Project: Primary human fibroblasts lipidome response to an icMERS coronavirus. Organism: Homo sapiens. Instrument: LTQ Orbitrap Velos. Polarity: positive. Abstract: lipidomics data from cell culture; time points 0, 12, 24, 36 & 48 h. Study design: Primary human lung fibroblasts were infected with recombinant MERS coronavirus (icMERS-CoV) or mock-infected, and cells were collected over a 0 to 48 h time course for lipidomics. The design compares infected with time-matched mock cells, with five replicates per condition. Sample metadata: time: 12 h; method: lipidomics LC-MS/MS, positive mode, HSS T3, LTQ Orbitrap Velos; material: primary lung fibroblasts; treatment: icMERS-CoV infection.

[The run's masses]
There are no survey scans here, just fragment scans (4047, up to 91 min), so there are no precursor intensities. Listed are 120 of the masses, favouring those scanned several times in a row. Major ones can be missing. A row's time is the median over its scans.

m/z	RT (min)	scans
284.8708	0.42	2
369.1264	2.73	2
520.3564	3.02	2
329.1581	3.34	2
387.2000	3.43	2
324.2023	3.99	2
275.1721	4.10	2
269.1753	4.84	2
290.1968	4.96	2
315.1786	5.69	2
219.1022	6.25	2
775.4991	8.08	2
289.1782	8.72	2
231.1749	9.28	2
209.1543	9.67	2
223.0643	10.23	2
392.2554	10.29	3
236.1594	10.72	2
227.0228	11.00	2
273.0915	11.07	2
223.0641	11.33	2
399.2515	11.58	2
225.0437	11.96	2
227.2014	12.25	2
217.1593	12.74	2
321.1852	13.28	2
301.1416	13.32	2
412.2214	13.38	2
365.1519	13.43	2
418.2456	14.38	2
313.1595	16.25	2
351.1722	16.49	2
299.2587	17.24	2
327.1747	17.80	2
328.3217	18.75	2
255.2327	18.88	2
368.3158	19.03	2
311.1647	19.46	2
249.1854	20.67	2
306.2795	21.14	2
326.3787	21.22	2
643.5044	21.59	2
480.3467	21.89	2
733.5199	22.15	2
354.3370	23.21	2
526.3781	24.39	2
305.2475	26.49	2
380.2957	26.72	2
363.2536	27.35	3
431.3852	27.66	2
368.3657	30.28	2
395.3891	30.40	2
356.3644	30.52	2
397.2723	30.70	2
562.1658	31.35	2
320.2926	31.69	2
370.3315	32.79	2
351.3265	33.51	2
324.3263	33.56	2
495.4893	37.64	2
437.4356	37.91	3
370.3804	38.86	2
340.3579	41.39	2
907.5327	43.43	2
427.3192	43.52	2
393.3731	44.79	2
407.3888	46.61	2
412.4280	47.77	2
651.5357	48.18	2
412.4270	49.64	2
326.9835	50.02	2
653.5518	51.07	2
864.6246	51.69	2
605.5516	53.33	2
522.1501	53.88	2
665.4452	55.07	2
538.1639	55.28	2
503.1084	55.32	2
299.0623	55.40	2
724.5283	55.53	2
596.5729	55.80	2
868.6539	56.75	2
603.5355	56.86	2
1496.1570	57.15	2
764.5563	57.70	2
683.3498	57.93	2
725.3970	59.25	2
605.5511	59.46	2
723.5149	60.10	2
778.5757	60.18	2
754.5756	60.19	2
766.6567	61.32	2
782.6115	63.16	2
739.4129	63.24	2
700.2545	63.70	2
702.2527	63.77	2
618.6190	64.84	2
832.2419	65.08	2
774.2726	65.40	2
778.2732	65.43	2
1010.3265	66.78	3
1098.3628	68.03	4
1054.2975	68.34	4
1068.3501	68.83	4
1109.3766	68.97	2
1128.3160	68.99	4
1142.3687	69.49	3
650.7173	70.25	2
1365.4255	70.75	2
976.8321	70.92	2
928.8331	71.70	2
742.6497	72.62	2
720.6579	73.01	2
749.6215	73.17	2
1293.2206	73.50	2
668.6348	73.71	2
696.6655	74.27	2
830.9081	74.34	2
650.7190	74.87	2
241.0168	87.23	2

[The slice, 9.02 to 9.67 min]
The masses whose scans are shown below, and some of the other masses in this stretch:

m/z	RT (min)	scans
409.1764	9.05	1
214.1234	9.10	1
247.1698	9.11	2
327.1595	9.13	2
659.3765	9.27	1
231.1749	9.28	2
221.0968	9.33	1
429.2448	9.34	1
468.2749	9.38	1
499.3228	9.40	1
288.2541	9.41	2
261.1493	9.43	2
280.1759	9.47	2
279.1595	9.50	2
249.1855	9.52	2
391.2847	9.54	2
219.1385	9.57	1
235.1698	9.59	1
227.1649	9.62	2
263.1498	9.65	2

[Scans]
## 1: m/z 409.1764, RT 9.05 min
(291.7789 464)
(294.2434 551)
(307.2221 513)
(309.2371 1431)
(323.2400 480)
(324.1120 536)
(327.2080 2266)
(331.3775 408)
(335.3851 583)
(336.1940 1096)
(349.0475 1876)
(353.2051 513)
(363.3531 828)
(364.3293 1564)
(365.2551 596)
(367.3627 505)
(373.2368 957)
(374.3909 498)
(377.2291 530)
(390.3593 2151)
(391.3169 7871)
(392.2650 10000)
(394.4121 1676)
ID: Tentative composition C23H25N2O5+. Much of the strong signal is not assigned to this ion.

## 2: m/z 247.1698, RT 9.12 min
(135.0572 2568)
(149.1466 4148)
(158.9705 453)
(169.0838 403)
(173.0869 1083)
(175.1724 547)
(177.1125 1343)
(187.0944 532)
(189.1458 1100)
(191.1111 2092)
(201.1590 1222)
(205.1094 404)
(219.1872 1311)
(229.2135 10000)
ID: Ion formula C16H23O2+; adduct and structure open. This scan alone may not settle the call. Much of the strong signal is not assigned to this ion.

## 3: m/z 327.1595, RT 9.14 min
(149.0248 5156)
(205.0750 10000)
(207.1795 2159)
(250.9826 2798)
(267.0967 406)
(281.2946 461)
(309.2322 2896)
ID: Ion formula C20H23O4+; adduct and structure open. This scan alone may not settle the call. Much of the strong signal is not assigned to this ion.

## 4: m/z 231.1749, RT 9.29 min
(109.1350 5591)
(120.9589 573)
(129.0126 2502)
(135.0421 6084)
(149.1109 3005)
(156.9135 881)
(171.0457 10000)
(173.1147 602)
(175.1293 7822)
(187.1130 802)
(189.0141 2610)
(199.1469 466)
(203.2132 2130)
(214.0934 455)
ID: Ion formula C16H23O+; adduct and structure open. This scan alone may not settle the call. Much of the strong signal is not assigned to this ion.

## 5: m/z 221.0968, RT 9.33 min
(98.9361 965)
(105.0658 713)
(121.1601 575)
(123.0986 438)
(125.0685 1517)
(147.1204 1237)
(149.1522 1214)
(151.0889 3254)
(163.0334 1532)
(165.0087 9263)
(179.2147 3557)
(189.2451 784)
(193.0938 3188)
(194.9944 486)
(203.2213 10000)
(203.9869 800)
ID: Ion formula C16H13O+; adduct and structure open. This scan alone may not settle the call. Much of the strong signal is not assigned to this ion.

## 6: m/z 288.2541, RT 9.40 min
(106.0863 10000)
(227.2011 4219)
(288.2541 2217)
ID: Tentatively Lauryl diethanolamide, CCCCCCCCCCCC(=O)N(CCO)CCO or a related isomer (C16H33NO3, [M+H]+). Likely class: Fatty Acyls.
Peak assignments: 106.0863 C4H12NO2+; 227.2011 C14H27O2+ (loss of C2H7NO); 288.2541 C16H34NO3+ (precursor)

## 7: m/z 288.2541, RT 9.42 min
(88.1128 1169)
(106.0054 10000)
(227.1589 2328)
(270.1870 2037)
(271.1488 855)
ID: Tentative composition C16H34NO3+.

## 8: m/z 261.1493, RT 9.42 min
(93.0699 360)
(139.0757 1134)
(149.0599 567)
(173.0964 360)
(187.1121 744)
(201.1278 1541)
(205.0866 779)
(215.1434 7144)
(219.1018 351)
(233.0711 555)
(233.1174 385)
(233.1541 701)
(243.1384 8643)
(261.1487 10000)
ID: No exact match. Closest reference: Gamma-CEHC, Cc1c(O)cc2c(c1C)OC(C)(CCC(=O)O)CC2 ([M+H-H2O]+ 247.1329), shifted by +14.0157 (+CH2). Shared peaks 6, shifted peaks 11. Ion formula C16H21O3+. The scaffold is a hypothesis.
Peak assignments: 93.0699 C7H9+; 139.0757 C8H11O2+; 173.0964 C12H13O+ (loss of C4H8O2); 187.1121 C13H15O+ (loss of C3H6O2); 201.1278 C14H17O+ (loss of C2H4O2); 205.0866 C12H13O3+ (loss of C4H8); 215.1434 C15H19O+ (loss of CH2O2); 219.1018 C13H15O3+ (loss of C3H6); 233.1174 C14H17O3+ (loss of C2H4); 233.1541 C15H21O2+ (loss of CO); 243.1384 C16H19O2+ (loss of H2O); 261.1487 C16H21O3+ (precursor)

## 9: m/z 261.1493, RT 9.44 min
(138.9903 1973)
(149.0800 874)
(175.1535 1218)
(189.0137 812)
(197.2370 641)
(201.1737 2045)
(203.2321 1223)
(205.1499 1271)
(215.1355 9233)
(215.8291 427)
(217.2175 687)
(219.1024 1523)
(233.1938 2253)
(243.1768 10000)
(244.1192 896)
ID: Ion formula C16H21O3+; adduct and structure open. This scan alone may not settle the call. Much of the strong signal is not assigned to this ion.

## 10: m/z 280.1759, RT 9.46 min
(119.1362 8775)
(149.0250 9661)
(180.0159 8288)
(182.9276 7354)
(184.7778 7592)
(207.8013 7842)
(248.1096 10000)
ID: Tentative composition C12H26NO6+. Another ion of the same compound would help confirm this.

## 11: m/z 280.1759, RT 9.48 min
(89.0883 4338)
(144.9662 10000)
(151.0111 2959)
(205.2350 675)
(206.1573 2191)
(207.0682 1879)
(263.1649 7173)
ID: Tentative composition C12H26NO6+. Another ion of the same compound would help confirm this. Much of the strong signal is not assigned to this ion.

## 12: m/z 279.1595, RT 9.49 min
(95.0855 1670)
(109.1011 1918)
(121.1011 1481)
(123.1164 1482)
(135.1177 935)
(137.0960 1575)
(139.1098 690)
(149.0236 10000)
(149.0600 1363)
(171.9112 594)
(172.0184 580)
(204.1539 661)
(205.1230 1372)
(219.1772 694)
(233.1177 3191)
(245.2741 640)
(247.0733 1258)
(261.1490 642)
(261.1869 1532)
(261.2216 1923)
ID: Likely formula C16H22O4 ([M+H]+, ion C16H23O4+). Likely class: Benzene and substituted derivatives.
Candidates for C16H22O4 [M+H]+, with the chance of each: Dibutyl phthalate, CCCCOC(=O)c1ccccc1C(=O)OCCCC, p=0.12; Octyl hydrogen phthalate, CCCCCCCCOC(=O)c1ccccc1C(=O)O, p=0.03; not listed, p=0.85
Peak assignments: 95.0855 C7H11+; 109.1011 C8H13+; 121.1011 C9H13+; 123.1164 C9H15+; 135.1177 C10H15+; 137.0960 C9H13O+; 149.0236 C8H5O3+; 149.0600 C9H9O2+; 205.1230 C13H17O2+ (loss of C3H6O2); 233.1177 C14H17O3+ (loss of C2H6O); 261.1490 C16H21O3+ (loss of H2O)

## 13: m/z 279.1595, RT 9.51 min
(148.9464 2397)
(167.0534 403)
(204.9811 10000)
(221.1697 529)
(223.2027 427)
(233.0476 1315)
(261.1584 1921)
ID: Ion formula C16H23O4+; adduct and structure open. This scan alone may not settle the call. Much of the strong signal is not assigned to this ion.

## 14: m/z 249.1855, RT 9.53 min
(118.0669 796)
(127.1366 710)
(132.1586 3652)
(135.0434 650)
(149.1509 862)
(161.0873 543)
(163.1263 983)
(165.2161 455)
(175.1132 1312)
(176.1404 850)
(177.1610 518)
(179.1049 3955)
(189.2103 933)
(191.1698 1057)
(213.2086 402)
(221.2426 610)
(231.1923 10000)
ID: Ion formula C16H25O2+; adduct and structure open. This scan alone may not settle the call. Much of the strong signal is not assigned to this ion.

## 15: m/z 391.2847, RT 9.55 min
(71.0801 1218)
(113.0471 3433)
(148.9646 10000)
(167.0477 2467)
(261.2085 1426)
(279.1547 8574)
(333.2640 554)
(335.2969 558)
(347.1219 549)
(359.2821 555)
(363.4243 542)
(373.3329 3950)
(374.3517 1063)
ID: Tentative composition C24H39O4+. Much of the strong signal is not assigned to this ion.

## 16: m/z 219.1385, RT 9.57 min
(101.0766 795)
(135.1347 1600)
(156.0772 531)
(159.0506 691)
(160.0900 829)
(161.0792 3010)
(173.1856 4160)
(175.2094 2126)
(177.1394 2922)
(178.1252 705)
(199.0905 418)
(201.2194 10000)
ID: Ion formula C14H19O2+; adduct and structure open. This scan alone may not settle the call. Much of the strong signal is not assigned to this ion.

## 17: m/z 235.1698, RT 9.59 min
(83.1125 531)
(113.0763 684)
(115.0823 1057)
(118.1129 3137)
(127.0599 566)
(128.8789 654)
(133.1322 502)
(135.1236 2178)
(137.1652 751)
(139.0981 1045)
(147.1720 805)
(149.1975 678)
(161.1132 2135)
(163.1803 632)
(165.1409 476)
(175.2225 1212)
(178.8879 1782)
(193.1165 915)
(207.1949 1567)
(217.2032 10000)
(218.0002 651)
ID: Tentative composition C15H23O2+. This scan alone may not settle the call. Much of the strong signal is not assigned to this ion.

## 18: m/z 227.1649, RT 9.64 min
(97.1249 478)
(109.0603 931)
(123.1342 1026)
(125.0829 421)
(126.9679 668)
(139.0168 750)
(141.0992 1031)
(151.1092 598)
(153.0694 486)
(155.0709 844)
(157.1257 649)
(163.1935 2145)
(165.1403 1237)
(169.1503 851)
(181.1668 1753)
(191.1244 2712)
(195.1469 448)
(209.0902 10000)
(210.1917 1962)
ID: Ion formula C13H23O3+; adduct and structure open. This scan alone may not settle the call. Much of the strong signal is not assigned to this ion.

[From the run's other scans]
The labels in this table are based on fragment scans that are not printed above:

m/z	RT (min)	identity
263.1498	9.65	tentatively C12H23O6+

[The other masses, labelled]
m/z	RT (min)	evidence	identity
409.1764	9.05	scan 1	tentatively C23H25N2O5+ (the spectrum may be mixed)
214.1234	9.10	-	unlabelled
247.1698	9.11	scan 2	probably C16H23O2+ (the spectrum may be mixed)
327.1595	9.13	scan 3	probably C20H23O4+ (the spectrum may be mixed)
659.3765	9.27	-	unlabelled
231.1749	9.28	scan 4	probably C16H23O+ (the spectrum may be mixed)
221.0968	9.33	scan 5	probably C16H13O+ (the spectrum may be mixed)
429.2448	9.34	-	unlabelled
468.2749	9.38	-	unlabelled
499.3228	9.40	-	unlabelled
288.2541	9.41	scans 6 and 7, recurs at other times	tentatively Lauryl diethanolamide or an isomer, C16H33NO3 [M+H]+, usually a lab contaminant (perhaps background, or a peak's tail)
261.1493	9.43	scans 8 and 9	C16H21O3+
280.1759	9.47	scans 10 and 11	tentatively C12H26NO6+
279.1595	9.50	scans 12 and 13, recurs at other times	probably C16H22O4 [M+H]+ (perhaps background, or a peak's tail)
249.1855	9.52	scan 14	probably C16H25O2+ (the spectrum may be mixed)
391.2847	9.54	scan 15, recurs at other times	tentatively C24H39O4+ (the spectrum may be mixed) (perhaps background, or a peak's tail)
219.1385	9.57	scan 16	probably C14H19O2+ (the spectrum may be mixed)
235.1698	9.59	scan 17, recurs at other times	tentatively C15H23O2+ (the spectrum may be mixed) (perhaps background, or a peak's tail)
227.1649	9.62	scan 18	probably C13H23O3+ (the spectrum may be mixed)